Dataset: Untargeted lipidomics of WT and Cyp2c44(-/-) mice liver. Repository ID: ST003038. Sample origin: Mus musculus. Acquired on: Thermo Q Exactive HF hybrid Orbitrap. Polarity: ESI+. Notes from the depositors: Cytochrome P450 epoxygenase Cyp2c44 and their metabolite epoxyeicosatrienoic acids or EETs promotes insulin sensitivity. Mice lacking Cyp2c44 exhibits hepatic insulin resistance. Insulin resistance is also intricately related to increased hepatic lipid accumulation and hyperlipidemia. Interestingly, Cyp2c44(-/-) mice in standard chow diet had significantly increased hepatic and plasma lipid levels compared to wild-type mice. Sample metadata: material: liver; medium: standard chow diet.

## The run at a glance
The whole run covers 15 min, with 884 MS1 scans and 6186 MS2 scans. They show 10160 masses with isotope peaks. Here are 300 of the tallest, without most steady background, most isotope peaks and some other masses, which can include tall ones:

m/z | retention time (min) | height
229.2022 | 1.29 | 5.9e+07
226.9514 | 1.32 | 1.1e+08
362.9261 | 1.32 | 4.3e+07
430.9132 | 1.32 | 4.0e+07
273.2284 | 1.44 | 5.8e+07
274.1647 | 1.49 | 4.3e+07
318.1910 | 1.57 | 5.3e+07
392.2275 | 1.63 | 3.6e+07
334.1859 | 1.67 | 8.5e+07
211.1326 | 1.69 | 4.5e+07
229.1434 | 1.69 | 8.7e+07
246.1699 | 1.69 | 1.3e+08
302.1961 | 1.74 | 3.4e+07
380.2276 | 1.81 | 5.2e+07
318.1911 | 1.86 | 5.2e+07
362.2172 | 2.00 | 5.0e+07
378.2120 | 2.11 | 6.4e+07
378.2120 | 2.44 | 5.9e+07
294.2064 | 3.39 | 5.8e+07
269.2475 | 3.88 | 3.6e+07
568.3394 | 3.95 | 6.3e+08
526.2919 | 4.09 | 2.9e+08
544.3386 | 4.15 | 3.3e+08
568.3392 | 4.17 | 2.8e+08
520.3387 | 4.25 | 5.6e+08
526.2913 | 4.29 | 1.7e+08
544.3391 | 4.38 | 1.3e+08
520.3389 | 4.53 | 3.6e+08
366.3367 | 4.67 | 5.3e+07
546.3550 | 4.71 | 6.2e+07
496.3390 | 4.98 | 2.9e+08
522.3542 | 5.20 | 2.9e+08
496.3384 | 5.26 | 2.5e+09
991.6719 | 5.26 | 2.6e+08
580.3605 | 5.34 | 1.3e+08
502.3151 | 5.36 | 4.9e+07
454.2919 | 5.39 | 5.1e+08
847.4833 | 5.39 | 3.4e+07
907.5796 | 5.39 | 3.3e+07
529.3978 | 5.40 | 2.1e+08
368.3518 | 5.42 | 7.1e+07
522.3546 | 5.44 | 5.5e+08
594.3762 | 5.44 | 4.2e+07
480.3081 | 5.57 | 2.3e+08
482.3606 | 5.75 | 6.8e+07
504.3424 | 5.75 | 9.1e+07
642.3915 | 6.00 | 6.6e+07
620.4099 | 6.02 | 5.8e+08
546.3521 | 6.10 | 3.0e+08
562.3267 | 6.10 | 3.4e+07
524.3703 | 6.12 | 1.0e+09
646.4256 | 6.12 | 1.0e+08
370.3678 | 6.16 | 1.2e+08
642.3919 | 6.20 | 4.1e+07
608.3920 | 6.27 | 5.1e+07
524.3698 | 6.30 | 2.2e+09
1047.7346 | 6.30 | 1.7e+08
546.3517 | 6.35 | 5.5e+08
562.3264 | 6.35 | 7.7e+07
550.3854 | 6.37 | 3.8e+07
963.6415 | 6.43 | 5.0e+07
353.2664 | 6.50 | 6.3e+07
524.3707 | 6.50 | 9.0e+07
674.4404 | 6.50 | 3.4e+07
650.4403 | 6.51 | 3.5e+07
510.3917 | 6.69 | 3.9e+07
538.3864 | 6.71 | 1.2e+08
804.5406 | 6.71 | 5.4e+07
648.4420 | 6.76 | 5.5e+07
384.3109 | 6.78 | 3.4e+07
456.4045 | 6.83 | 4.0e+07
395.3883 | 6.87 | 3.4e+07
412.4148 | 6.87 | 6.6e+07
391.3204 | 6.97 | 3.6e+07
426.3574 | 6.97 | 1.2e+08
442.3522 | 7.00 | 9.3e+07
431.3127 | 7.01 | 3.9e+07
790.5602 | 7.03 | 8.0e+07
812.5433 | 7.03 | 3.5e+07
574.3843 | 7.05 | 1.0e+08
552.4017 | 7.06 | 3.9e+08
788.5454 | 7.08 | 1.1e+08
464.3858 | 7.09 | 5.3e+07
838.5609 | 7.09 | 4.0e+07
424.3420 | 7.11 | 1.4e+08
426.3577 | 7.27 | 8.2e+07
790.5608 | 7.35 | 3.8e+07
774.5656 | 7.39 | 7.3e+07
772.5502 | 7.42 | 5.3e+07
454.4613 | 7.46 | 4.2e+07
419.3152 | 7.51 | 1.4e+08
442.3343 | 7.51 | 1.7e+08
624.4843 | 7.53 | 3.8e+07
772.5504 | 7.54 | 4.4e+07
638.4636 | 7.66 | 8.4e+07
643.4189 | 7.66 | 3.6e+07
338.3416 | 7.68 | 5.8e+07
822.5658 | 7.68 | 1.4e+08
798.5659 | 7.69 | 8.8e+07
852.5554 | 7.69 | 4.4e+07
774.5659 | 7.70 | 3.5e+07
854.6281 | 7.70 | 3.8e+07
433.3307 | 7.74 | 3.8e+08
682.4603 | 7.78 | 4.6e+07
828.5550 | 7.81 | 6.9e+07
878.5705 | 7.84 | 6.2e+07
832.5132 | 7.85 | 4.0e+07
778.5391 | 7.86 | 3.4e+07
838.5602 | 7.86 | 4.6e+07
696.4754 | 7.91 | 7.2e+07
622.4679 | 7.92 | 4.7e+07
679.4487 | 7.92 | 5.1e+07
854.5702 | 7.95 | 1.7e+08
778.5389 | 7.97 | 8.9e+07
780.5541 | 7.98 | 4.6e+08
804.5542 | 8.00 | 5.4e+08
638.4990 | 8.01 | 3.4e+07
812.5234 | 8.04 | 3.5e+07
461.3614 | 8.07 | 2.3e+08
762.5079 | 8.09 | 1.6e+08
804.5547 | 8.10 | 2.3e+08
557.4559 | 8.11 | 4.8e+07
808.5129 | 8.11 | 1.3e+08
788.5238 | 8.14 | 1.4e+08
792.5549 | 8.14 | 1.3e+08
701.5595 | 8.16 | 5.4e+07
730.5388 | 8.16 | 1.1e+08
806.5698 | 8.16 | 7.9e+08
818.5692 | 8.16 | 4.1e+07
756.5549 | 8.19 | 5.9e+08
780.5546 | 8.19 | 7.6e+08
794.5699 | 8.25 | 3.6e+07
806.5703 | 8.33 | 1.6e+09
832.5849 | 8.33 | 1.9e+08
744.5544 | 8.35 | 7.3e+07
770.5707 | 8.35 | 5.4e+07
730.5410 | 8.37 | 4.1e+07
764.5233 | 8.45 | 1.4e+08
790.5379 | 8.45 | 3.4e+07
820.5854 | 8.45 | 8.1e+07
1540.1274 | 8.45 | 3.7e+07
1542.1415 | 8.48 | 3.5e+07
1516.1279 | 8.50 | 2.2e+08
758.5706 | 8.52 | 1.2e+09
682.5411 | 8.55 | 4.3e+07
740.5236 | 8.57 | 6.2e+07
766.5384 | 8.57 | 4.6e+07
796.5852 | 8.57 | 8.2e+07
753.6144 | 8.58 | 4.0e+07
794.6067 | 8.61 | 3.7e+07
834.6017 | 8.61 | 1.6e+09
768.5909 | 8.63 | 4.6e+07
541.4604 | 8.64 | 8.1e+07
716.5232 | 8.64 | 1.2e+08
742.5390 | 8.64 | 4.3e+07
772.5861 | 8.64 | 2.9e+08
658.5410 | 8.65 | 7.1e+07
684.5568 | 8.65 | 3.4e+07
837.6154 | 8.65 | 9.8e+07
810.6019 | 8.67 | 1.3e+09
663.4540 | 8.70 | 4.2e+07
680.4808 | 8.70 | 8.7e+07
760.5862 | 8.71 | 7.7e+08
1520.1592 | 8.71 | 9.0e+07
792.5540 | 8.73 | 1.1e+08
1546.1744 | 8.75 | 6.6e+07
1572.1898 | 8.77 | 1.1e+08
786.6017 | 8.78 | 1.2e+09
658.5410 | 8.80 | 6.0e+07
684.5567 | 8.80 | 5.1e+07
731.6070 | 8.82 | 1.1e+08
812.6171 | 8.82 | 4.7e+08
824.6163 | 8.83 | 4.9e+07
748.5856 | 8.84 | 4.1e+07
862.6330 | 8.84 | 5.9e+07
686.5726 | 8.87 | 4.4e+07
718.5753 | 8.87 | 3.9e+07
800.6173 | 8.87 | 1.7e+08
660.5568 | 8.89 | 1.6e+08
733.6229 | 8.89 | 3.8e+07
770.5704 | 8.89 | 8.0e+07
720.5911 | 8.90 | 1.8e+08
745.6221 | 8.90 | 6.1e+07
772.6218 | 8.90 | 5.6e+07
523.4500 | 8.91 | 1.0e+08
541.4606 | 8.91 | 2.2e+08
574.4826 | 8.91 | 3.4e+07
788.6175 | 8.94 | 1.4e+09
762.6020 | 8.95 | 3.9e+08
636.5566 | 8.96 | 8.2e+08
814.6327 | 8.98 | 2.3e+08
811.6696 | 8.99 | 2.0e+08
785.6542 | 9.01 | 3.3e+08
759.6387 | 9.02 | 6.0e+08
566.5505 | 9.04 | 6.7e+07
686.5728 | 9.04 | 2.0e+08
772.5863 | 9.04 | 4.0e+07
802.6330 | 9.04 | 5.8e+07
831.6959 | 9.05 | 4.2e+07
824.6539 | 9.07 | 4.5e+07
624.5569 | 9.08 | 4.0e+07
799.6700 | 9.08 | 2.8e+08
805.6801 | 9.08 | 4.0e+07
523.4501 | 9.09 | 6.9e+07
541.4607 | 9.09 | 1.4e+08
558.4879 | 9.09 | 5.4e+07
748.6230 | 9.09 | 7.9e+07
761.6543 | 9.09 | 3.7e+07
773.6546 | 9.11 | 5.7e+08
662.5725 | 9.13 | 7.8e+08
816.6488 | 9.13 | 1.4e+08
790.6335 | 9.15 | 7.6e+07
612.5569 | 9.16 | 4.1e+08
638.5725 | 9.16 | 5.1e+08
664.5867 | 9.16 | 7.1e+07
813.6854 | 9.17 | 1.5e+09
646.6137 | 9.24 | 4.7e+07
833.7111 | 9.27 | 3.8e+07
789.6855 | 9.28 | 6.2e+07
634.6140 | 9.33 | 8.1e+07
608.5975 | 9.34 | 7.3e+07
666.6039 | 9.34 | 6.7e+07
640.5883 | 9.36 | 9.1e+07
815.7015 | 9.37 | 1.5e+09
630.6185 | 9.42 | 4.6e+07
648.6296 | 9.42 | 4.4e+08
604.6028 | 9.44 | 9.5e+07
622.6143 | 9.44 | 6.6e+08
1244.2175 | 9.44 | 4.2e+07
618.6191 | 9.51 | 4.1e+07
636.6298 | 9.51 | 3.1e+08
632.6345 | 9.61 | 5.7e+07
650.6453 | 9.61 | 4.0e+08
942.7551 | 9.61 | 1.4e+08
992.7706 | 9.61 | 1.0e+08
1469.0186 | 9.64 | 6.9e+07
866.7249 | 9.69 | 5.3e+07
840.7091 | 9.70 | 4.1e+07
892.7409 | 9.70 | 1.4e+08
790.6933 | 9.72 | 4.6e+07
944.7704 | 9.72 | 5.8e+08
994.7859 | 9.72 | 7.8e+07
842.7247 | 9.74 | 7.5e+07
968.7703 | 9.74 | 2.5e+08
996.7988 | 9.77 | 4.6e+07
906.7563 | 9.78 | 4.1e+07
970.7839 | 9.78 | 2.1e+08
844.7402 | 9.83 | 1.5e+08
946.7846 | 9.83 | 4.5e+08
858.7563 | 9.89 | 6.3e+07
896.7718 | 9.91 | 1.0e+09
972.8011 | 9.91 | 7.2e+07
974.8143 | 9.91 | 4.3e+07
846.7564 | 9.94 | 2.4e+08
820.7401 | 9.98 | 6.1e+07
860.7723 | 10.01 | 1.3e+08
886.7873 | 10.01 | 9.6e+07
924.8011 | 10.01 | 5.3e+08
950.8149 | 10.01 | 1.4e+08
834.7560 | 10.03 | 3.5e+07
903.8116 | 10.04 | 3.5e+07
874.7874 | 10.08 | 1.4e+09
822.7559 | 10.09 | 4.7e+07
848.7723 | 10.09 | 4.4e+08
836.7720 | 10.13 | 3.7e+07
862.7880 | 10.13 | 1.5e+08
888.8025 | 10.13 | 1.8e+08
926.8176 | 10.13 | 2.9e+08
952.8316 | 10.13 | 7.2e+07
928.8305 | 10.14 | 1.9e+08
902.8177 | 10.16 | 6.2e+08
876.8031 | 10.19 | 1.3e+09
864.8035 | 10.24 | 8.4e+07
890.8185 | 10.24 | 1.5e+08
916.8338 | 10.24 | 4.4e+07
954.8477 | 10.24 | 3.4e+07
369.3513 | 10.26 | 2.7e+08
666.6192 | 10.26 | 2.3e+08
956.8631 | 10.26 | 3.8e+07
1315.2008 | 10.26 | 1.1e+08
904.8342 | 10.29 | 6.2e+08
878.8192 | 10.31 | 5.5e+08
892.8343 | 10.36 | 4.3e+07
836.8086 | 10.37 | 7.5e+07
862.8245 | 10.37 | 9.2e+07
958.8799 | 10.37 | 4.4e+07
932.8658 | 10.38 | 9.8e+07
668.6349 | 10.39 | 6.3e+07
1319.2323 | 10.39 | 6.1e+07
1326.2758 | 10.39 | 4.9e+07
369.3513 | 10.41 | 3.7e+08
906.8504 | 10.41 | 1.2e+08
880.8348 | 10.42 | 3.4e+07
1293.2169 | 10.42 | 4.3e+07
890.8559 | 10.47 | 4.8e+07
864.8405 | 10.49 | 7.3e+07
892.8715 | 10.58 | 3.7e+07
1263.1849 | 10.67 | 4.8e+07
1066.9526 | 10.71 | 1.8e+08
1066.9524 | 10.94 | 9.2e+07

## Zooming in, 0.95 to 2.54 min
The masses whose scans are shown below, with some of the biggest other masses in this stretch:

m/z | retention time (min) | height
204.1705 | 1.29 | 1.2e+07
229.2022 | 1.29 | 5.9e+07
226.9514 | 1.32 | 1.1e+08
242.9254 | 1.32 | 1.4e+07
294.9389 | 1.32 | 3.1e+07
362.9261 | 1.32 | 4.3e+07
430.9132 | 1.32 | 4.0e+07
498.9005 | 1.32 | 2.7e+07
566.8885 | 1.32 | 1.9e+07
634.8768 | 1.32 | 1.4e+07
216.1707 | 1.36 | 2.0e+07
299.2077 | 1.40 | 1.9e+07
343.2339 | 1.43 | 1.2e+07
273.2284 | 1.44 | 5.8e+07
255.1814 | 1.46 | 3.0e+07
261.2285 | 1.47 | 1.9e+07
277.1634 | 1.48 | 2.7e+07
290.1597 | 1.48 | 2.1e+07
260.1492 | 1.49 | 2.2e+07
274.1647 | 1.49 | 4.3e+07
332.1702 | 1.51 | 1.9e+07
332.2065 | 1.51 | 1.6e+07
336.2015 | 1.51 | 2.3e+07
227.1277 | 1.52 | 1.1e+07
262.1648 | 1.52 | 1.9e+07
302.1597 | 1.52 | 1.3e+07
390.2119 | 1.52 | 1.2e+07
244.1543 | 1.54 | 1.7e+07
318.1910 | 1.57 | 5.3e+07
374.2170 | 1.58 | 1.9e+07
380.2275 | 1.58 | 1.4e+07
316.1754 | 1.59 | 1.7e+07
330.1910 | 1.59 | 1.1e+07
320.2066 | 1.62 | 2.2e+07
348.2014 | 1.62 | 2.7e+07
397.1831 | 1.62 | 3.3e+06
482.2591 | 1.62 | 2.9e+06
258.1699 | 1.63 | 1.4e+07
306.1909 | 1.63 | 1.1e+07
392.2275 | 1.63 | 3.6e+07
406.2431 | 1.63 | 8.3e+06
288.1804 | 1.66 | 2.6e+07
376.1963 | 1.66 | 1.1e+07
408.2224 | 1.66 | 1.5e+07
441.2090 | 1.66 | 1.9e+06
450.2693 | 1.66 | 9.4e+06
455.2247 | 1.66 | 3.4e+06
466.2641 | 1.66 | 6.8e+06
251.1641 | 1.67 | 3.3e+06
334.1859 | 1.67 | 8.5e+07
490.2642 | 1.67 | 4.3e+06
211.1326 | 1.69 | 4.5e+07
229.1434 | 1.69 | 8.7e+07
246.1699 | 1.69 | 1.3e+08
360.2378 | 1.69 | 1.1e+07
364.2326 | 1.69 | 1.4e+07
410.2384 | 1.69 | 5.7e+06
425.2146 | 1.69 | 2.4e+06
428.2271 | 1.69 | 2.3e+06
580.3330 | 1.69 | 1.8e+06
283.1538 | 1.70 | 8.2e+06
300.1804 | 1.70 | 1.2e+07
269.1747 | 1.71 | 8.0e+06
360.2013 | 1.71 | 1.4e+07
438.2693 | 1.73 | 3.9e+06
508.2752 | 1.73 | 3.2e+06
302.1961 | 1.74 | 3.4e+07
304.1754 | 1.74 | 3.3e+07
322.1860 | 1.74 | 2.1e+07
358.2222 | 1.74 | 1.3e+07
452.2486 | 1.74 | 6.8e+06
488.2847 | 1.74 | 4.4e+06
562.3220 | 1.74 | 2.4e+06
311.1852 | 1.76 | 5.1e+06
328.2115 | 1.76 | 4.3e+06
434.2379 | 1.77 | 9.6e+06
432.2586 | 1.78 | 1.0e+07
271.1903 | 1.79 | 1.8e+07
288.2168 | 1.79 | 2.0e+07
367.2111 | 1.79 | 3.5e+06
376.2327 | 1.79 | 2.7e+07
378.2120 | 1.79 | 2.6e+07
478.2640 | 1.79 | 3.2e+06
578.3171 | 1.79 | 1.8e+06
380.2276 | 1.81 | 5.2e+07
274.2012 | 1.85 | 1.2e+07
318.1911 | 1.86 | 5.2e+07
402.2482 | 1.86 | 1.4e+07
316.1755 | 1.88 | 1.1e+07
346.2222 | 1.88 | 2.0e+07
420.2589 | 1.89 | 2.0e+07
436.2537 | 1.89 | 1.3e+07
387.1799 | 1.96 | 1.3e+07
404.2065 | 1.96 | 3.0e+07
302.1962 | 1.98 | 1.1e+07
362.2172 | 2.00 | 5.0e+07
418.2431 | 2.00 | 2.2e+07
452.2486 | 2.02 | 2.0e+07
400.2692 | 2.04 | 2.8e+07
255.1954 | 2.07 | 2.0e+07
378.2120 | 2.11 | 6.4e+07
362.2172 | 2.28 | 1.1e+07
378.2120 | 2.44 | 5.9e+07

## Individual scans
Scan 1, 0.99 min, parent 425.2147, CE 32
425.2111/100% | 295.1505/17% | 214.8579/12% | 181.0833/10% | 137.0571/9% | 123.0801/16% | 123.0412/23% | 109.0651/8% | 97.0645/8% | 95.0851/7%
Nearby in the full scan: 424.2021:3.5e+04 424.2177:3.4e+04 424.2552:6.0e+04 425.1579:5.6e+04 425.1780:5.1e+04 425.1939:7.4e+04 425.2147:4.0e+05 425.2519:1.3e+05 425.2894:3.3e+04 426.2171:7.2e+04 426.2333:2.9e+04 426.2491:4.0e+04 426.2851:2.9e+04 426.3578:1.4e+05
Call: C20H34NaO8+; most likely C20H34O8 as [M+Na]+. No structure assigned.
Peak formulas, by exact mass: 425.2111 precursor | 295.1505 C14H24NaO5+ | 181.0833 C8H14NaO3+ | 137.0571 C6H10NaO2+ | 123.0412 C5H8NaO2+ | 109.0651 C7H9O+ | 97.0645 C6H9O+ | 95.0851 C7H11+

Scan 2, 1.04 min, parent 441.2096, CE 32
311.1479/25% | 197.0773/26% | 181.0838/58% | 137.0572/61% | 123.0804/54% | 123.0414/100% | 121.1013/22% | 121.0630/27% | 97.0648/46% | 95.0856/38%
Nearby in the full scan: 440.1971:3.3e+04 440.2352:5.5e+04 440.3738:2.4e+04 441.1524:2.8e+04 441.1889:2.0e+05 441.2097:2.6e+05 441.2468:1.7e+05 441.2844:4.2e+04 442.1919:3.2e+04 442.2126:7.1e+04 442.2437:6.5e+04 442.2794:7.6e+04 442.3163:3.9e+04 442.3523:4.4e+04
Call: C20H34NaO9+; most likely C20H34O9 as [M+Na]+. No structure assigned. This ion alone may not settle the call. The spectrum may be mixed.
Peak formulas, by exact mass: 197.0773 C8H14NaO4+ | 181.0838 C8H14NaO3+ | 137.0572 C6H10NaO2+ | 123.0414 C5H8NaO2+ | 121.0630 C6H10NaO+ | 97.0648 C6H9O+ | 95.0856 C7H11+

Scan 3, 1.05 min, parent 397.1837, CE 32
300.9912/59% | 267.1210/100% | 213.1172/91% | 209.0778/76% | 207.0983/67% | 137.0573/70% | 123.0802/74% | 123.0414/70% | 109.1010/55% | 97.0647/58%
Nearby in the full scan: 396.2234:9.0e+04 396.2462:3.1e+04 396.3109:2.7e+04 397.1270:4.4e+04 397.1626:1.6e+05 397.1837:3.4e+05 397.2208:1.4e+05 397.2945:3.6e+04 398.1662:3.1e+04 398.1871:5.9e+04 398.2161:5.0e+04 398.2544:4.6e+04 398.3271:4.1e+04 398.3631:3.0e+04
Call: C18H30NaO8+; most likely C18H30O8 as [M+Na]+. No structure assigned. A better scan would help confirm this. The spectrum may be mixed.
Peak formulas, by exact mass: 209.0778 C9H14NaO4+ | 207.0983 C10H16NaO3+ | 137.0573 C6H10NaO2+ | 123.0414 C5H8NaO2+ | 109.1010 C8H13+ | 97.0647 C6H9O+

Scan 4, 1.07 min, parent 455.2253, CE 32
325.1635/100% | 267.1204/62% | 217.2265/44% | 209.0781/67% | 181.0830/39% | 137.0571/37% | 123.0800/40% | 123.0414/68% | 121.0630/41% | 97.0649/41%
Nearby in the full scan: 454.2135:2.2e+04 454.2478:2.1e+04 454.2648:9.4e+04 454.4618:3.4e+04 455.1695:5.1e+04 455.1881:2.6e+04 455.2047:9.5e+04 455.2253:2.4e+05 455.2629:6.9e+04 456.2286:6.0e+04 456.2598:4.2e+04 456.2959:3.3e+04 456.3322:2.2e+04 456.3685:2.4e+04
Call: Fragments with one fitting formula: 97.0649 C6H9O+. Ranked ion formulas (unconfirmed): C21H36NaO9+, score 0.14. The spectrum may be mixed.

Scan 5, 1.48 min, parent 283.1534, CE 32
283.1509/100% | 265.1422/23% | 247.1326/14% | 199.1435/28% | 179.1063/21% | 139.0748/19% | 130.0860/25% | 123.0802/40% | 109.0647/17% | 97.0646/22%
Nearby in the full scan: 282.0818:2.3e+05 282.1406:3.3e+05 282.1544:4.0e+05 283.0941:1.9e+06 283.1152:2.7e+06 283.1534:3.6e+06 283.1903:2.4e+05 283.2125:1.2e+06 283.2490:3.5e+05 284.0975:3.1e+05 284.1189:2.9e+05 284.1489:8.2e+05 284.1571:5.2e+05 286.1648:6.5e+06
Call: Neutral losses: H2O to 265.1422, 2 H2O to 247.1326. The spectrum may be mixed.

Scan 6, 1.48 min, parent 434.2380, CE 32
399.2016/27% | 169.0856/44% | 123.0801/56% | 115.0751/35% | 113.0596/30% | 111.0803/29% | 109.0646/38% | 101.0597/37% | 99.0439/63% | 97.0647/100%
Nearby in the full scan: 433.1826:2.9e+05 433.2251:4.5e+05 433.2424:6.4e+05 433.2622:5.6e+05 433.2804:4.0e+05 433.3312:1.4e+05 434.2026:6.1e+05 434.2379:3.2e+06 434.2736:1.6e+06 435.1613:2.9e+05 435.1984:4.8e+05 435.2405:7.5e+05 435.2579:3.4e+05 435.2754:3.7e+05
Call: Best ion formula, uncertain: C20H36NO9+.
Peak formulas, by exact mass: 399.2016 C20H31O8+ | 169.0856 C9H13O3+ | 115.0751 C6H11O2+ | 113.0596 C6H9O2+ | 111.0803 C7H11O+ | 109.0646 C7H9O+ | 101.0597 C5H9O2+ | 99.0439 C5H7O2+ | 97.0647 C6H9O+

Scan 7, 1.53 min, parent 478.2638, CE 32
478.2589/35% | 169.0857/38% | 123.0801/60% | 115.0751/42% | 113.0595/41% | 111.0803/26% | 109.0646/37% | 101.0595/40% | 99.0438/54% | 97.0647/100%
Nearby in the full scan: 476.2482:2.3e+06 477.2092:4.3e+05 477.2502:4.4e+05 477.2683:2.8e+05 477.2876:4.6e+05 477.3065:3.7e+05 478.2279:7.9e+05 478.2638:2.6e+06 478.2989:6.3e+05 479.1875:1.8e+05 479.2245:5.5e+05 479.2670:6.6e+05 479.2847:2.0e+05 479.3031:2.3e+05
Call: Ranked ion formulas (unconfirmed): C22H40NO10+, score 0.72. Top candidate: [M+NH4]+ of C22H36O10. Assuming C22H40NO10+: peaks explained: 169.0857 C9H13O3+, 115.0751 C6H11O2+, 113.0595 C6H9O2+, 111.0803 C7H11O+, 109.0646 C7H9O+, 101.0595 C5H9O2+, 99.0438 C5H7O2+, 97.0647 C6H9O+.

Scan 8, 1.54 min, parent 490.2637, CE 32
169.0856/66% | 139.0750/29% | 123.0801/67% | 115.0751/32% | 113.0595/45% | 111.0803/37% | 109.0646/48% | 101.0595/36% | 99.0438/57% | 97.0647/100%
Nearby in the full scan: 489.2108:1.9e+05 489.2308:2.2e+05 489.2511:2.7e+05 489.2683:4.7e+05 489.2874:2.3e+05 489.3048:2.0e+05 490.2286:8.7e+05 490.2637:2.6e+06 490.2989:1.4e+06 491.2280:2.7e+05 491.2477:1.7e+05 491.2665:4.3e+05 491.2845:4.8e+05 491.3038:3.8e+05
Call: Best ion formula, uncertain: C23H40NO10+.
Peak formulas, by exact mass: 169.0856 C9H13O3+ | 139.0750 C8H11O2+ | 115.0751 C6H11O2+ | 113.0595 C6H9O2+ | 111.0803 C7H11O+ | 109.0646 C7H9O+ | 101.0595 C5H9O2+ | 99.0438 C5H7O2+ | 97.0647 C6H9O+

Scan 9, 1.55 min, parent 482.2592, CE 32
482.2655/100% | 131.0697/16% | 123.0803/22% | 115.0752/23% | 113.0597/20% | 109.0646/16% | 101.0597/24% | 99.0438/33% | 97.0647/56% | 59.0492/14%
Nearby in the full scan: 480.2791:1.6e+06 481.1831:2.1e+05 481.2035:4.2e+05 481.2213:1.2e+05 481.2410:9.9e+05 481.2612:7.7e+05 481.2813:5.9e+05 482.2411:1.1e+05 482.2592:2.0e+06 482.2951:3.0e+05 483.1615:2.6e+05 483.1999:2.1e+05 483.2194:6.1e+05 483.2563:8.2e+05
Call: Fragments with one fitting formula: 59.0492 C3H7O+. Ranked ion formulas (unconfirmed): C21H40NO11+, score 0.50.

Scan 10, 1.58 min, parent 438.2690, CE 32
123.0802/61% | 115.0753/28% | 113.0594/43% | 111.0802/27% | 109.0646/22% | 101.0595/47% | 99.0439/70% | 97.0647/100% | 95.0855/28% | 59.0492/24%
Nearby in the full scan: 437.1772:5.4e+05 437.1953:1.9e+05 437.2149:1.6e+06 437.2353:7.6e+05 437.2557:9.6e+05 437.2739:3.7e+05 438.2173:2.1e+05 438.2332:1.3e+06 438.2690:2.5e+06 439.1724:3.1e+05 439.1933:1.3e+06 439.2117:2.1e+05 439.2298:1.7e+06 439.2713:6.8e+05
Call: C20H40NO9+; most likely C20H36O9 as [M+NH4]+. No structure assigned.
Peak formulas, by exact mass: 115.0753 C6H11O2+ | 113.0594 C6H9O2+ | 111.0802 C7H11O+ | 109.0646 C7H9O+ | 101.0595 C5H9O2+ | 99.0439 C5H7O2+ | 97.0647 C6H9O+ | 95.0855 C7H11+ | 59.0492 C3H7O+

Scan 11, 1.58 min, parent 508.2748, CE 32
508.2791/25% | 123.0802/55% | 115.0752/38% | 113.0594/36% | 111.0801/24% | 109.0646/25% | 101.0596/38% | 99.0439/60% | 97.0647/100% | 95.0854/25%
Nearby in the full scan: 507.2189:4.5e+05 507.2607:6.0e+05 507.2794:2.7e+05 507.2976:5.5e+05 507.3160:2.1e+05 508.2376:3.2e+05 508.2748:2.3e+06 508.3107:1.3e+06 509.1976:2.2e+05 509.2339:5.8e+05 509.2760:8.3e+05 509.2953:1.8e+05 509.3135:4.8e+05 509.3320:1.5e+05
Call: Best ion formula, uncertain: C23H42NO11+.
Peak formulas, by exact mass: 508.2791 precursor | 115.0752 C6H11O2+ | 113.0594 C6H9O2+ | 111.0801 C7H11O+ | 109.0646 C7H9O+ | 101.0596 C5H9O2+ | 99.0439 C5H7O2+ | 97.0647 C6H9O+ | 95.0854 C7H11+

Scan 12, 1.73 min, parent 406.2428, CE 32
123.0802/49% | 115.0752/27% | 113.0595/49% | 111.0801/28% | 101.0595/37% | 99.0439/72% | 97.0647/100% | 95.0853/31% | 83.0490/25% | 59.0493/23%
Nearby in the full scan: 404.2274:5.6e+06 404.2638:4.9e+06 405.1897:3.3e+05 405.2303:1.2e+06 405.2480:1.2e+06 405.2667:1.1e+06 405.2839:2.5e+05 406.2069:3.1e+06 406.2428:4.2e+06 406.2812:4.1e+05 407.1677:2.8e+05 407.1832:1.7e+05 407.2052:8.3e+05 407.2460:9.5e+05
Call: C19H36NO8+; most likely C19H32O8 as [M+NH4]+. No structure assigned.
Peak formulas, by exact mass: 115.0752 C6H11O2+ | 113.0595 C6H9O2+ | 111.0801 C7H11O+ | 101.0595 C5H9O2+ | 99.0439 C5H7O2+ | 97.0647 C6H9O+ | 95.0853 C7H11+ | 83.0490 C5H7O+ | 59.0493 C3H7O+

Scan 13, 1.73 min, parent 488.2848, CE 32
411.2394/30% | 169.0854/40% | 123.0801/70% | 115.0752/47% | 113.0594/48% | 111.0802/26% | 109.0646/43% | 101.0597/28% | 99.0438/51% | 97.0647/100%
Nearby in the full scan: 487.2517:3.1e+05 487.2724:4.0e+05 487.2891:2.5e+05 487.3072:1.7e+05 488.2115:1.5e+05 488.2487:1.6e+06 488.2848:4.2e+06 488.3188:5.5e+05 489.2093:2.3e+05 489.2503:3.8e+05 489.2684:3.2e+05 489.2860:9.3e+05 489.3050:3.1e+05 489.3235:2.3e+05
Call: C24H42NO9+; most likely C24H38O9 as [M+NH4]+. No structure assigned.
Peak formulas, by exact mass: 411.2394 C22H35O7+ | 169.0854 C9H13O3+ | 115.0752 C6H11O2+ | 113.0594 C6H9O2+ | 111.0802 C7H11O+ | 109.0646 C7H9O+ | 101.0597 C5H9O2+ | 99.0438 C5H7O2+ | 97.0647 C6H9O+

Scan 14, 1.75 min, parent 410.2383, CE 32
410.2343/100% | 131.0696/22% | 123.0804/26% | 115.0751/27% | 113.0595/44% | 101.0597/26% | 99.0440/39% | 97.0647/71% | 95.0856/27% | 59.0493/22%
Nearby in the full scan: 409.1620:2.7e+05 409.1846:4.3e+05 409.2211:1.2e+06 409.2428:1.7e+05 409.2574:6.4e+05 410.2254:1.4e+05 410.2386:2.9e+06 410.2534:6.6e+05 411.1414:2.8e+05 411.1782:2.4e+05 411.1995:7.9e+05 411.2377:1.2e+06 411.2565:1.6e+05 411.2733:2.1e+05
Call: Ranked ion formulas (unconfirmed): C18H36NO9+, score 0.64. Assuming C18H36NO9+: fragments: 131.0696 C6H11O3+, 115.0751 C6H11O2+, 113.0595 C6H9O2+, 101.0597 C5H9O2+, 99.0440 C5H7O2+, 97.0647 C6H9O+, 95.0856 C7H11+, 59.0493 C3H7O+. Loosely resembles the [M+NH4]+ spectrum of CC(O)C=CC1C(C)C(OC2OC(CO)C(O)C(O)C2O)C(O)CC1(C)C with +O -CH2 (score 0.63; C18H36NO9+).

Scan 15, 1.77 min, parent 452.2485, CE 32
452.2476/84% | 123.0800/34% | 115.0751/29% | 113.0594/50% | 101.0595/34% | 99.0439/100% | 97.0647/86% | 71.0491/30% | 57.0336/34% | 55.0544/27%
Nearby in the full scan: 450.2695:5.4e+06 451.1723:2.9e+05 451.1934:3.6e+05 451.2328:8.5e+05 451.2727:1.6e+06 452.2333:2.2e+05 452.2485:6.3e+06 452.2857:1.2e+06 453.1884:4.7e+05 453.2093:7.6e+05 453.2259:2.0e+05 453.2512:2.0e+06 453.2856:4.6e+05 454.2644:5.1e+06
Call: Ranked ion formulas (unconfirmed): C20H38NO10+, score 0.58. Assuming C20H38NO10+: assigned product ions: 115.0751 C6H11O2+, 113.0594 C6H9O2+, 101.0595 C5H9O2+, 99.0439 C5H7O2+, 97.0647 C6H9O+, 71.0491 C4H7O+, 57.0336 C3H5O+, 55.0544 C4H7+.

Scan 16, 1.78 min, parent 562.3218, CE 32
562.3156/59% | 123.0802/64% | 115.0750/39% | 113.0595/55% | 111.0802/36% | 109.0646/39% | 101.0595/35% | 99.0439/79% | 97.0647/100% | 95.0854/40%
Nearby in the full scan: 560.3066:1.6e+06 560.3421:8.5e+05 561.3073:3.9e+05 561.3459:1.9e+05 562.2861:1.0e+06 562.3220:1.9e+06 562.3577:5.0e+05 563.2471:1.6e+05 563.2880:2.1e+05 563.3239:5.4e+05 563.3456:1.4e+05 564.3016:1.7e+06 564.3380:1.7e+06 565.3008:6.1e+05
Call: Fragments with one fitting formula: 95.0854 C7H11+. Ranked ion formulas (unconfirmed): C27H48NO11+, score 0.48.

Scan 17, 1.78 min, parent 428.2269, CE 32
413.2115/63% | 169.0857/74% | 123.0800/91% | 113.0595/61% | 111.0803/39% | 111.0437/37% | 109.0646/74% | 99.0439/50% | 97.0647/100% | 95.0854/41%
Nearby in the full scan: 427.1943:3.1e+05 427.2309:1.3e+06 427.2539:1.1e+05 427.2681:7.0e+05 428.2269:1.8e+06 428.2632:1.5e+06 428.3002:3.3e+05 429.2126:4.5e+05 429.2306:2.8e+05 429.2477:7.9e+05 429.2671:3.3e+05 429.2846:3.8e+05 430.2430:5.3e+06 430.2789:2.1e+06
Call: Best ion formula, uncertain: C19H35NNaO8+. This ion alone may not settle the call. The spectrum may be mixed.
Peak formulas, by exact mass: 169.0857 C9H13O3+ | 113.0595 C6H9O2+ | 111.0803 C7H11O+ | 111.0437 C6H7O2+ | 109.0646 C7H9O+ | 99.0439 C5H7O2+ | 97.0647 C6H9O+ | 95.0854 C7H11+

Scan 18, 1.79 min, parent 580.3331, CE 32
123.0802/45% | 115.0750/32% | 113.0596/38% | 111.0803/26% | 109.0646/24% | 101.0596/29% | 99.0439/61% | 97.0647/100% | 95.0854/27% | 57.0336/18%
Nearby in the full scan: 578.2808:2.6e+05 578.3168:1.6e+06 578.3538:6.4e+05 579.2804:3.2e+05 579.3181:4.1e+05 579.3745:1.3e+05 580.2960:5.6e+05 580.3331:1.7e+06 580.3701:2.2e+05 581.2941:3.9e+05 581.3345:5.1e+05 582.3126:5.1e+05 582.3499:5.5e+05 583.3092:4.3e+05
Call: C27H50NO12+; most likely C27H46O12 as [M+NH4]+. No structure assigned.
Peak formulas, by exact mass: 115.0750 C6H11O2+ | 113.0596 C6H9O2+ | 111.0803 C7H11O+ | 109.0646 C7H9O+ | 101.0596 C5H9O2+ | 99.0439 C5H7O2+ | 97.0647 C6H9O+ | 95.0854 C7H11+ | 57.0336 C3H5O+

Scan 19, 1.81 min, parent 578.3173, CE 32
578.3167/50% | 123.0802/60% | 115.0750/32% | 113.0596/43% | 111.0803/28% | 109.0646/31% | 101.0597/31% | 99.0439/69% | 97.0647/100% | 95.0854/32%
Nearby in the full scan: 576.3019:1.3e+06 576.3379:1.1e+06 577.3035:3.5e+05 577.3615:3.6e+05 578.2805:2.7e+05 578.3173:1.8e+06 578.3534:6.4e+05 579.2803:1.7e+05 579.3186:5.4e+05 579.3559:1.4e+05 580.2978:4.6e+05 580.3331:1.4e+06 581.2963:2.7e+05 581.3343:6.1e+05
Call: Best ion formula, uncertain: C27H48NO12+. This spectrum alone may not be enough to confirm it.
Peak formulas, by exact mass: 578.3167 precursor | 115.0750 C6H11O2+ | 113.0596 C6H9O2+ | 111.0803 C7H11O+ | 109.0646 C7H9O+ | 101.0597 C5H9O2+ | 99.0439 C5H7O2+ | 97.0647 C6H9O+ | 95.0854 C7H11+

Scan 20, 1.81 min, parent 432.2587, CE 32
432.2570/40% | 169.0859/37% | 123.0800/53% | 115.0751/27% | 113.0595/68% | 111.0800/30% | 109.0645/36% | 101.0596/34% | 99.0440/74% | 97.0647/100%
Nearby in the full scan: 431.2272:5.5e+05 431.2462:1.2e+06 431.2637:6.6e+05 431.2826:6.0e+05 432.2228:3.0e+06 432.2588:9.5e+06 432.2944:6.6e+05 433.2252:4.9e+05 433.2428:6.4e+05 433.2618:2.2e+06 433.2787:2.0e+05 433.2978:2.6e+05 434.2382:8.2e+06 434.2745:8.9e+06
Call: C21H38NO8+; most likely C21H34O8 as [M+NH4]+. No structure assigned.
Peak formulas, by exact mass: 432.2570 precursor | 169.0859 C9H13O3+ | 115.0751 C6H11O2+ | 113.0595 C6H9O2+ | 111.0800 C7H11O+ | 109.0645 C7H9O+ | 101.0596 C5H9O2+ | 99.0440 C5H7O2+ | 97.0647 C6H9O+

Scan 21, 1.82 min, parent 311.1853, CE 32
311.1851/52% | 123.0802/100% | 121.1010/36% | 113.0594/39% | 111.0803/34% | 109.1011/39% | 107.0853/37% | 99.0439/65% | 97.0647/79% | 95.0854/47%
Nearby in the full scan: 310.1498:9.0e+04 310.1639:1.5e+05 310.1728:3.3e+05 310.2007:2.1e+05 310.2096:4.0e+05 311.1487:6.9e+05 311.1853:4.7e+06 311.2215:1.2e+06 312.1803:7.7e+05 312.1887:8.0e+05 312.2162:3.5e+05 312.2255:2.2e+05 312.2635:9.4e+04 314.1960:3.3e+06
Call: Best ion formula, uncertain: C17H27O5+. A better scan would help confirm this.
Peak formulas, by exact mass: 311.1851 precursor | 113.0594 C6H9O2+ | 111.0803 C7H11O+ | 109.1011 C8H13+ | 107.0853 C8H11+ | 99.0439 C5H7O2+ | 97.0647 C6H9O+ | 95.0854 C7H11+

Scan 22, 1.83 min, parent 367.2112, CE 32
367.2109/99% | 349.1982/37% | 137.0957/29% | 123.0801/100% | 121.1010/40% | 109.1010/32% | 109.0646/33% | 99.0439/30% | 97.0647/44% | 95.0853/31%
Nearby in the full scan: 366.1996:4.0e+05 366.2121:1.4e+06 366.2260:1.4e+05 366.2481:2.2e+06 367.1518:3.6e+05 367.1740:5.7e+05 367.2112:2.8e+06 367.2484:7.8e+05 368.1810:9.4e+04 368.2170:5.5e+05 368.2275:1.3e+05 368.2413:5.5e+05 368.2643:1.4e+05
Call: Best ion formula, uncertain: C20H31O6+.
Peak formulas, by exact mass: 367.2109 precursor | 349.1982 C20H29O5+ | 137.0957 C9H13O+ | 109.1010 C8H13+ | 109.0646 C7H9O+ | 99.0439 C5H7O2+ | 97.0647 C6H9O+ | 95.0853 C7H11+

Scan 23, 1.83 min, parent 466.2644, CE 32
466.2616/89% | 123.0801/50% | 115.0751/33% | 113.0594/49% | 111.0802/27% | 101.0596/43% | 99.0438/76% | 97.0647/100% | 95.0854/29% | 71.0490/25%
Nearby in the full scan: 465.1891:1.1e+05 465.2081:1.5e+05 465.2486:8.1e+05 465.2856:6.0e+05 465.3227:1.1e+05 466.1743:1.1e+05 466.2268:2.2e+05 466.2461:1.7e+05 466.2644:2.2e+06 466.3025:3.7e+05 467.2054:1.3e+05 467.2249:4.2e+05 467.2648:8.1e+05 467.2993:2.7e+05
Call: C21H40NO10+; most likely C21H36O10 as [M+NH4]+. No structure assigned.
Peak formulas, by exact mass: 466.2616 precursor | 115.0751 C6H11O2+ | 113.0594 C6H9O2+ | 111.0802 C7H11O+ | 101.0596 C5H9O2+ | 99.0438 C5H7O2+ | 97.0647 C6H9O+ | 95.0854 C7H11+ | 71.0490 C4H7O+

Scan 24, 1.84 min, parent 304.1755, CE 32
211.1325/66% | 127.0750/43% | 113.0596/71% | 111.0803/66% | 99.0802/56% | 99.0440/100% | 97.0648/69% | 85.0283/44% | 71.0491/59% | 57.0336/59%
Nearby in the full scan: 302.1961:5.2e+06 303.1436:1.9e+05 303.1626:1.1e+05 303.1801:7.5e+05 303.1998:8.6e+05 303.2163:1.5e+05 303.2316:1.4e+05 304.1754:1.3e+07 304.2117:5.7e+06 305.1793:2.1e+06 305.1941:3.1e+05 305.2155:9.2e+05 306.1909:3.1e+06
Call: Composition C14H26NO6+; not identified further. A better scan would help confirm this.
Peak formulas, by exact mass: 211.1325 C12H19O3+ | 127.0750 C7H11O2+ | 113.0596 C6H9O2+ | 111.0803 C7H11O+ | 99.0802 C6H11O+ | 99.0440 C5H7O2+ | 97.0648 C6H9O+ | 85.0283 C4H5O2+ | 71.0491 C4H7O+ | 57.0336 C3H5O+

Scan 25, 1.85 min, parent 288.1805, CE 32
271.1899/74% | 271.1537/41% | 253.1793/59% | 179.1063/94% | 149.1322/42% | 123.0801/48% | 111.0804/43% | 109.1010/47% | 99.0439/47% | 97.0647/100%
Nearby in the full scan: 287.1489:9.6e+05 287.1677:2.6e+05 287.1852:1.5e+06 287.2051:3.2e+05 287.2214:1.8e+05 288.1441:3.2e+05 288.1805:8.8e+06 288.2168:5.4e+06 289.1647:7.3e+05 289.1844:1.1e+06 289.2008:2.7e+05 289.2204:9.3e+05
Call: C14H26NO5+; most likely C14H22O5 as [M+NH4]+. No structure assigned.
Peak formulas, by exact mass: 271.1537 C14H23O5+ | 179.1063 C11H15O2+ | 149.1322 C11H17+ | 111.0804 C7H11O+ | 109.1010 C8H13+ | 99.0439 C5H7O2+ | 97.0647 C6H9O+

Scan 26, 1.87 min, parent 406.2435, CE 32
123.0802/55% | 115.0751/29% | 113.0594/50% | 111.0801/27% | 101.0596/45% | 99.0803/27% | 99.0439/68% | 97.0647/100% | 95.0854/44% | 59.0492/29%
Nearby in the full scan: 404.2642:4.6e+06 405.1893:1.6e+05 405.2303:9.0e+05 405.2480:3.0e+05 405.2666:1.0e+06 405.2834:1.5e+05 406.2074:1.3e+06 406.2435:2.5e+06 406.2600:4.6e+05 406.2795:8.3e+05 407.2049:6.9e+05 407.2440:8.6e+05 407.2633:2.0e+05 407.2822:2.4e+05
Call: C19H36NO8+; most likely C19H32O8 as [M+NH4]+. No structure assigned. The spectrum may be mixed.
Peak formulas, by exact mass: 115.0751 C6H11O2+ | 113.0594 C6H9O2+ | 111.0801 C7H11O+ | 101.0596 C5H9O2+ | 99.0803 C6H11O+ | 99.0439 C5H7O2+ | 97.0647 C6H9O+ | 95.0854 C7H11+ | 59.0492 C3H7O+

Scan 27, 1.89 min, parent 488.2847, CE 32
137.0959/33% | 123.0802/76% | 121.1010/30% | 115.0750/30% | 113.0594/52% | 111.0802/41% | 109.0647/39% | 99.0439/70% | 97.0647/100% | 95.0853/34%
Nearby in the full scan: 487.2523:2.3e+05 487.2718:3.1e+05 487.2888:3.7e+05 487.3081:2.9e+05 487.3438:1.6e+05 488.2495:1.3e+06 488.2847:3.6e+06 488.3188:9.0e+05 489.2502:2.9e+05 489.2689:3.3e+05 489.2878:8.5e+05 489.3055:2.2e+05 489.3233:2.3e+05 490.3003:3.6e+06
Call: C24H42NO9+; most likely C24H38O9 as [M+NH4]+. No structure assigned.
Peak formulas, by exact mass: 137.0959 C9H13O+ | 115.0750 C6H11O2+ | 113.0594 C6H9O2+ | 111.0802 C7H11O+ | 109.0647 C7H9O+ | 99.0439 C5H7O2+ | 97.0647 C6H9O+ | 95.0853 C7H11+

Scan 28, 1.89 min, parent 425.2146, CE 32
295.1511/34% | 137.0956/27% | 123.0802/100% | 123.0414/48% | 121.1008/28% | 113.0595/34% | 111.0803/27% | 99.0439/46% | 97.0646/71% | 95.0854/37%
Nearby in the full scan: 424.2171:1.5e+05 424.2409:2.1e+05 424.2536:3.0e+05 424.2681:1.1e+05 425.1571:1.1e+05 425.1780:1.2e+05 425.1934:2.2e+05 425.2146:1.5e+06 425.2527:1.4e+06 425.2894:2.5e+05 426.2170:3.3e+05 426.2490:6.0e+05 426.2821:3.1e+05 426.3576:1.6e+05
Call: Fragments with one fitting formula: 95.0854 C7H11+. Ranked ion formulas (unconfirmed): C20H34NaO8+, score 0.32. The spectrum may be mixed.

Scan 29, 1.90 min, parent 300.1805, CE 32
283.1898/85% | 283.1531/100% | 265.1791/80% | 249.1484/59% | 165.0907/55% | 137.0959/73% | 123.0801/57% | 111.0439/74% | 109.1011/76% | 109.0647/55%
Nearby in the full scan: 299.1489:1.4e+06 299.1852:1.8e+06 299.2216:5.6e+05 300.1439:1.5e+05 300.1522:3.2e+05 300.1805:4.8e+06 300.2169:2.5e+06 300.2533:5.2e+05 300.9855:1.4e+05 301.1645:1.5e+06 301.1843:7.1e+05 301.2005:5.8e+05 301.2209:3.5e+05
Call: C15H26NO5+; most likely C15H22O5 as [M+NH4]+. No structure assigned.
Peak formulas, by exact mass: 283.1531 C15H23O5+ | 165.0907 C10H13O2+ | 137.0959 C9H13O+ | 111.0439 C6H7O2+ | 109.1011 C8H13+ | 109.0647 C7H9O+

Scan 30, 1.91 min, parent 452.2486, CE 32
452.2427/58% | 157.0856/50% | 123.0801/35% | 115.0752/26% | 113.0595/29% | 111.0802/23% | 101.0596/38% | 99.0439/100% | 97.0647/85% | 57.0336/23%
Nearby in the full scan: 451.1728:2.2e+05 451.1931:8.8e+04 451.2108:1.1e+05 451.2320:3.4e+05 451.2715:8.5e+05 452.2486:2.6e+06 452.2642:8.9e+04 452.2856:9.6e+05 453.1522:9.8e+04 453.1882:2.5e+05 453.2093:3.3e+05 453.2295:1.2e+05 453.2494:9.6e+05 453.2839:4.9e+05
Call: Ranked ion formulas (unconfirmed): C20H38NO10+, score 0.60. Assuming C20H38NO10+: assigned ions: 157.0856 C8H13O3+, 115.0752 C6H11O2+, 113.0595 C6H9O2+, 111.0802 C7H11O+, 101.0596 C5H9O2+, 99.0439 C5H7O2+, 97.0647 C6H9O+, 57.0336 C3H5O+.

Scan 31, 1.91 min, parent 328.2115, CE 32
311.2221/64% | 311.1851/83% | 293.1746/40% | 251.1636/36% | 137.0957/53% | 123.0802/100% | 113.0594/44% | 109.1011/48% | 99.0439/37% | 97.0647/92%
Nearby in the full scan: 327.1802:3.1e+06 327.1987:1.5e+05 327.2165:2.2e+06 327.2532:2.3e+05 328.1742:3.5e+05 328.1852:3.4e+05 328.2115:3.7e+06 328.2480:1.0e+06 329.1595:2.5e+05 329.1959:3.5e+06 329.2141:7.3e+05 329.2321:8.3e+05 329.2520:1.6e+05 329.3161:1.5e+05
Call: C17H30NO5+; most likely C17H26O5 as [M+NH4]+. No structure assigned.
Peak formulas, by exact mass: 311.1851 C17H27O5+ | 293.1746 C17H25O4+ | 251.1636 C15H23O3+ | 137.0957 C9H13O+ | 113.0594 C6H9O2+ | 109.1011 C8H13+ | 99.0439 C5H7O2+ | 97.0647 C6H9O+

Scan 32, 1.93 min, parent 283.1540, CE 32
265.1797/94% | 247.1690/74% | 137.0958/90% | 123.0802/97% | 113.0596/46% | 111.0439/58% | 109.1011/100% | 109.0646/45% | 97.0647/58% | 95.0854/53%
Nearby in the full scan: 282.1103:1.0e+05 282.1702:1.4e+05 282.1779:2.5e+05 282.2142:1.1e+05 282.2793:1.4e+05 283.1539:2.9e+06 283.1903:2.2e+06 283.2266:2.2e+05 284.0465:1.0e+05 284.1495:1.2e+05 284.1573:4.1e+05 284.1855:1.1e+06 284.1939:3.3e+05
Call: Elutes with scan 29, and together they fit one molecule, C15H22O5, as [M+NH4]+ there and [M+H]+ here. So this ion is probably C15H23O5+.
Peak formulas, by exact mass: 137.0958 C9H13O+ | 113.0596 C6H9O2+ | 111.0439 C6H7O2+ | 109.1011 C8H13+ | 109.0646 C7H9O+ | 97.0647 C6H9O+ | 95.0854 C7H11+
Chance of each structure for C15H22O5 [M+H]+: artemisinin, CC1CCC2C(C)C(=O)OC3OC4(C)CCC1C32OO4 (17%) | CC(C=CC1(O)C2(C)COC1(C)CC(O)C2)=CC(=O)O (9%) | CC1CCC23OOC(C)(O2)C2OC3(C1)C(C)C(=O)C2C (5%) | not listed (69%)

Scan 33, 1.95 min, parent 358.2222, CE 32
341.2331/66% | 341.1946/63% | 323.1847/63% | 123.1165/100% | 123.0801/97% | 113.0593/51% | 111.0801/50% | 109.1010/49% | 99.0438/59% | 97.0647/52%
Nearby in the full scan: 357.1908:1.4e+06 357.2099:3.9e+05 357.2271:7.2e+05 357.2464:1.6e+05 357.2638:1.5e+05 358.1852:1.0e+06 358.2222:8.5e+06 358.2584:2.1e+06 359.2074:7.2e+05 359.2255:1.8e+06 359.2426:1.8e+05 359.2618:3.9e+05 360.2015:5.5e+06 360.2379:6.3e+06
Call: C18H32NO6+; most likely C18H28O6 as [M+NH4]+. No structure assigned.
Peak formulas, by exact mass: 341.1946 C18H29O6+ | 323.1847 C18H27O5+ | 113.0593 C6H9O2+ | 111.0801 C7H11O+ | 109.1010 C8H13+ | 99.0438 C5H7O2+ | 97.0647 C6H9O+

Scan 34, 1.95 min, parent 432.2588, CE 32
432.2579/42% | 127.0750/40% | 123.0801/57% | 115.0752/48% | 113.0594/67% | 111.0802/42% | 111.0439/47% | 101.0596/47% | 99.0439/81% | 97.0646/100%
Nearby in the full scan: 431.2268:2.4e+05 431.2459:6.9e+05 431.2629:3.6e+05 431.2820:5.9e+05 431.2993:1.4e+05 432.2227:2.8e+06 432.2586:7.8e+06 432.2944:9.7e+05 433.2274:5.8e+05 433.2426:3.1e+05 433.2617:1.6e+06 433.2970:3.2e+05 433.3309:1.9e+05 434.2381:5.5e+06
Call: C21H38NO8+; most likely C21H34O8 as [M+NH4]+. No structure assigned.
Peak formulas, by exact mass: 432.2579 precursor | 127.0750 C7H11O2+ | 115.0752 C6H11O2+ | 113.0594 C6H9O2+ | 111.0802 C7H11O+ | 111.0439 C6H7O2+ | 101.0596 C5H9O2+ | 99.0439 C5H7O2+ | 97.0646 C6H9O+

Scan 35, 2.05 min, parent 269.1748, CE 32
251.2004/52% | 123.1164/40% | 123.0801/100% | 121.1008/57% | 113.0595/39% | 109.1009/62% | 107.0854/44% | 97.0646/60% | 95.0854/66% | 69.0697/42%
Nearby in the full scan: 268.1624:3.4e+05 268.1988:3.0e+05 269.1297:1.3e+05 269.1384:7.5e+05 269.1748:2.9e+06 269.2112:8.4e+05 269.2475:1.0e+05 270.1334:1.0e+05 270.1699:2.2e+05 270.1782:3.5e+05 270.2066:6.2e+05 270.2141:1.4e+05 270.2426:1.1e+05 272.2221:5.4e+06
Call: Composition C15H25O4+; not identified further.
Peak formulas, by exact mass: 113.0595 C6H9O2+ | 109.1009 C8H13+ | 107.0854 C8H11+ | 97.0646 C6H9O+ | 95.0854 C7H11+ | 69.0697 C5H9+

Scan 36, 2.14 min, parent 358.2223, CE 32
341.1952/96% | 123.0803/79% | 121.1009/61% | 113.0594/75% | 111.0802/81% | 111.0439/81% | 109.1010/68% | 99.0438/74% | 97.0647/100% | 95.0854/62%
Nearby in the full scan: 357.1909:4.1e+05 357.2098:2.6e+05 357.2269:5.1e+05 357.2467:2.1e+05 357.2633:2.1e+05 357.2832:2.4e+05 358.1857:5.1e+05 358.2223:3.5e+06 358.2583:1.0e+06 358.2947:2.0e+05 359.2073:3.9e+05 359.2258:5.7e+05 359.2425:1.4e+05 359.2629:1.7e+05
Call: C18H32NO6+; most likely C18H28O6 as [M+NH4]+. No structure assigned.
Peak formulas, by exact mass: 341.1952 C18H29O6+ | 113.0594 C6H9O2+ | 111.0802 C7H11O+ | 111.0439 C6H7O2+ | 109.1010 C8H13+ | 99.0438 C5H7O2+ | 97.0647 C6H9O+ | 95.0854 C7H11+

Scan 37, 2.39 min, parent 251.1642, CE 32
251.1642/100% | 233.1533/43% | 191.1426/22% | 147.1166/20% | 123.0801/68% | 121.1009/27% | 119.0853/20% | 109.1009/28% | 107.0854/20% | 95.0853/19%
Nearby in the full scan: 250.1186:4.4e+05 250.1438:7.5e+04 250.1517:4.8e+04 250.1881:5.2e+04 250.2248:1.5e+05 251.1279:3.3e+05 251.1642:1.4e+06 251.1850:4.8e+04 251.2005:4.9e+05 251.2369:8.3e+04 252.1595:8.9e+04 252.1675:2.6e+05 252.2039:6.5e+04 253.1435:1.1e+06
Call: C15H23O3+; most likely C15H22O3 as [M+H]+. No structure assigned.
Peak formulas, by exact mass: 251.1642 precursor | 233.1533 C15H21O2+ | 191.1426 C13H19O+ | 147.1166 C11H15+ | 119.0853 C9H11+ | 109.1009 C8H13+ | 107.0854 C8H11+ | 95.0853 C7H11+

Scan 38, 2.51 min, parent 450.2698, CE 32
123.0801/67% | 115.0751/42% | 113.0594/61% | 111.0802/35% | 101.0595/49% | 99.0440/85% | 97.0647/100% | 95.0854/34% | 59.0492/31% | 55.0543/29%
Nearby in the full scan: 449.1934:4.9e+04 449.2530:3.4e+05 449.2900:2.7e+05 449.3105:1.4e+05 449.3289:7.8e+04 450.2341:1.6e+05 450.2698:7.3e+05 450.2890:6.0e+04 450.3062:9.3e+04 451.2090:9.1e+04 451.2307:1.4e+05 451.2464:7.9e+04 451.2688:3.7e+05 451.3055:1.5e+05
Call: C21H40NO9+; most likely C21H36O9 as [M+NH4]+. No structure assigned.
Peak formulas, by exact mass: 115.0751 C6H11O2+ | 113.0594 C6H9O2+ | 111.0802 C7H11O+ | 101.0595 C5H9O2+ | 99.0440 C5H7O2+ | 97.0647 C6H9O+ | 95.0854 C7H11+ | 59.0492 C3H7O+ | 55.0543 C4H7+

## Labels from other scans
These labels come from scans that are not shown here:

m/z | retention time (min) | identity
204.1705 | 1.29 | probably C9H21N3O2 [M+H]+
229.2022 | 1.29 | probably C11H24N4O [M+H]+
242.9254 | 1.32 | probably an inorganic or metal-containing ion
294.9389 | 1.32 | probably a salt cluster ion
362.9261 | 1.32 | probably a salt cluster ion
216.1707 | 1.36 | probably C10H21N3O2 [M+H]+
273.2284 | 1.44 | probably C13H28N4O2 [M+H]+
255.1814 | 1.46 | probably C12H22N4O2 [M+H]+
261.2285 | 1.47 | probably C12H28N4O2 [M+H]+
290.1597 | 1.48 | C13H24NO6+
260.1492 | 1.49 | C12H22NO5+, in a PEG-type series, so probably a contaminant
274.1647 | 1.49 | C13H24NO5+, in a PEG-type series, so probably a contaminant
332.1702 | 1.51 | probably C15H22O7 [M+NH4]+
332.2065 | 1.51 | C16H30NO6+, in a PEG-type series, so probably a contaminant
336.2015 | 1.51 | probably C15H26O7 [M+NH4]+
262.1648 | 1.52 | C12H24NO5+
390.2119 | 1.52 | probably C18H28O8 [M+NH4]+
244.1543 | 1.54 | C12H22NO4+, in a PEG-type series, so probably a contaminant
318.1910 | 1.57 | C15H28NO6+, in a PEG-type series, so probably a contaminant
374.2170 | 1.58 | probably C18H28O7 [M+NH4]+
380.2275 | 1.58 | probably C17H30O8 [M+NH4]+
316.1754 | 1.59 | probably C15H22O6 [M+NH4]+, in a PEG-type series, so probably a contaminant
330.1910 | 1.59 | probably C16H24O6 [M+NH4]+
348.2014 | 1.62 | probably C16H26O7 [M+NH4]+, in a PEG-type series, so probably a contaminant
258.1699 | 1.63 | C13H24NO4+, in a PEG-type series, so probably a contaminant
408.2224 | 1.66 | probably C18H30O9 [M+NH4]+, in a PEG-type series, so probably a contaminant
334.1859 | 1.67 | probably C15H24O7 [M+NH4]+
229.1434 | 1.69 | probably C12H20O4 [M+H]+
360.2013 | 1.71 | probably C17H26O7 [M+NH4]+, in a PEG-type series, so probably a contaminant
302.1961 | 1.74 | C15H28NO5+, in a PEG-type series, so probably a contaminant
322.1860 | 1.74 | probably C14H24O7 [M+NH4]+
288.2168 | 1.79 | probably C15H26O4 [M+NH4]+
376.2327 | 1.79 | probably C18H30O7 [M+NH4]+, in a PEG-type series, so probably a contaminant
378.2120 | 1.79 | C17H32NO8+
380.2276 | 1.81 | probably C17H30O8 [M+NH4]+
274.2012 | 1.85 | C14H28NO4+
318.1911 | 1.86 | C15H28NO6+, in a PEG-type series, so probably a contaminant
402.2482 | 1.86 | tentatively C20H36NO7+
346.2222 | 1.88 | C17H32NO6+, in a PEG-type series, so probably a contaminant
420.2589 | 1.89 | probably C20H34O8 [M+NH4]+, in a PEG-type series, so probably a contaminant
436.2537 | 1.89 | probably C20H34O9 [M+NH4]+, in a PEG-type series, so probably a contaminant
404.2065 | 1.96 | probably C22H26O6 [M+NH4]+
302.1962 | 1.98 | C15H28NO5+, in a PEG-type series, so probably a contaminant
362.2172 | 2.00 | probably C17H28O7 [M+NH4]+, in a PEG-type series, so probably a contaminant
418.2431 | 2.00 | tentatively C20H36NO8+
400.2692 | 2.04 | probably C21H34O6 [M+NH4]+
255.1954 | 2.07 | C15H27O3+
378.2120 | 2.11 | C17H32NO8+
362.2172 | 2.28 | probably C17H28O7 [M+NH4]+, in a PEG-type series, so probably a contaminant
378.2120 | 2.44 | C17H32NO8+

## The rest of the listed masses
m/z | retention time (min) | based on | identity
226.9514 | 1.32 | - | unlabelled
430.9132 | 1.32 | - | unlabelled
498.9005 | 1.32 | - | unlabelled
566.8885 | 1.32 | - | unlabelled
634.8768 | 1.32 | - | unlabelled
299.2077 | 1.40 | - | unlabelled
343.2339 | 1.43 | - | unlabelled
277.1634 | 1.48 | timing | probably [M+Na]+ of the molecule that gives 255.1814 (C12H22N4O2)
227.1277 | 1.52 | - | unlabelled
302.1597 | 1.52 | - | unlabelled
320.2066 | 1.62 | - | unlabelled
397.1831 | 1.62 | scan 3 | probably C18H30O8 [M+Na]+ (the spectrum may be mixed)
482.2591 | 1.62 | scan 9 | unlabelled
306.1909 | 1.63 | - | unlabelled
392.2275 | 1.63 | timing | probably [M+NH4]+ of the molecule that gives 397.1831 (C18H30O8)
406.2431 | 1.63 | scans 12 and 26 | probably C19H32O8 [M+NH4]+, in a PEG-type series, so probably a contaminant
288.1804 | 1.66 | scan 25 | probably C14H22O5 [M+NH4]+, in a PEG-type series, so probably a contaminant
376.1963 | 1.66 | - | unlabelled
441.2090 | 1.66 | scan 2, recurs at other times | probably C20H34O9 [M+Na]+ (the spectrum may be mixed) (perhaps background, or a peak's tail)
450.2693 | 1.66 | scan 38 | probably C21H36O9 [M+NH4]+, in a PEG-type series, so probably a contaminant
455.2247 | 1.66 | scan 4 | unlabelled
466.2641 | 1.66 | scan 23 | probably C21H36O10 [M+NH4]+
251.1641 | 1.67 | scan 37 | probably C15H22O3 [M+H]+
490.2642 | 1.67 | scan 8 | tentatively C23H40NO10+
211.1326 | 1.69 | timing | probably [M+H-H2O]+ of the molecule that gives 229.1434 (C12H20O4)
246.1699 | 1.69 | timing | probably [M+NH4]+ of the molecule that gives 229.1434 (C12H20O4)
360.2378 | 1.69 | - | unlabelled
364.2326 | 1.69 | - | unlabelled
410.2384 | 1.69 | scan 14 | unlabelled
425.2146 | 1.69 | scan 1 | probably C20H34O8 [M+Na]+
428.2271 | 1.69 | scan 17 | tentatively C19H35NNaO8+ (the spectrum may be mixed)
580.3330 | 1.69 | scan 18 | probably C27H46O12 [M+NH4]+
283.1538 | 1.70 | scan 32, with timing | probably [M+H]+ of the molecule that gives 300.1804 (C15H22O5), in a PEG-type series, so probably a contaminant
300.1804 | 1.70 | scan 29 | probably C15H22O5 [M+NH4]+, in a PEG-type series, so probably a contaminant
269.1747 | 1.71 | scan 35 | C15H25O4+
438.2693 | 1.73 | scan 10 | probably C20H36O9 [M+NH4]+
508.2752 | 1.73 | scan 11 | tentatively C23H42NO11+
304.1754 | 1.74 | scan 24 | probably C14H26NO6+, in a PEG-type series, so probably a contaminant
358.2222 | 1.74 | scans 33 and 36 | probably C18H28O6 [M+NH4]+
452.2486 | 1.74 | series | probably a PEG-type polymer or detergent, one of a series 44.026 Da apart in neutral mass
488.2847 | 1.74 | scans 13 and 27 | probably C24H38O9 [M+NH4]+
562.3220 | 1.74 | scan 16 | unlabelled
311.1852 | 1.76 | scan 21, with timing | probably [M+H]+ of the molecule that gives 328.2115 (C17H26O5)
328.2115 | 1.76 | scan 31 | probably C17H26O5 [M+NH4]+
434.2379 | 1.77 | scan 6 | tentatively C20H36NO9+
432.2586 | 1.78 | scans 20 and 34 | probably C21H34O8 [M+NH4]+, in a PEG-type series, so probably a contaminant
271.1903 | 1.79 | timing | probably [M+H]+ of the molecule that gives 288.2168 (C15H26O4)
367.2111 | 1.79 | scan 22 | tentatively C20H31O6+
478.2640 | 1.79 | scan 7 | unlabelled
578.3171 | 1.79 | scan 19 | tentatively C27H48NO12+
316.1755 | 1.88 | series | probably a PEG-type polymer or detergent, one of a series 44.026 Da apart in neutral mass
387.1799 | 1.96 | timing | probably [M+H]+ of the molecule that gives 404.2065 (C22H26O6)
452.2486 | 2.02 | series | probably a PEG-type polymer or detergent, one of a series 44.026 Da apart in neutral mass

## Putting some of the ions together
- At 1.46 min, 2 masses probably come from one molecule, C12H22N4O2: 255.1814 [M+H]+ and 277.1634 [M+Na]+.
- At 1.62 min, 2 masses probably come from one molecule, C18H30O8: 397.1831 [M+Na]+ and 392.2275 [M+NH4]+.
- At 1.69 min, 3 masses probably come from one molecule, C12H20O4: 229.1434 [M+H]+, 246.1699 [M+NH4]+ and 211.1326 [M+H-H2O]+.
- At 1.70 min, 2 masses probably come from one molecule, C15H22O5, in a PEG-type series, so probably a contaminant: 300.1804 [M+NH4]+ and 283.1538 [M+H]+.
- At 1.76 min, 2 masses probably come from one molecule, C17H26O5: 328.2115 [M+NH4]+ and 311.1852 [M+H]+.
- At 1.79 min, 2 masses probably come from one molecule, C15H26O4: 288.2168 [M+NH4]+ and 271.1903 [M+H]+.
- At 1.96 min, 2 masses probably come from one molecule, C22H26O6: 404.2065 [M+NH4]+ and 387.1799 [M+H]+.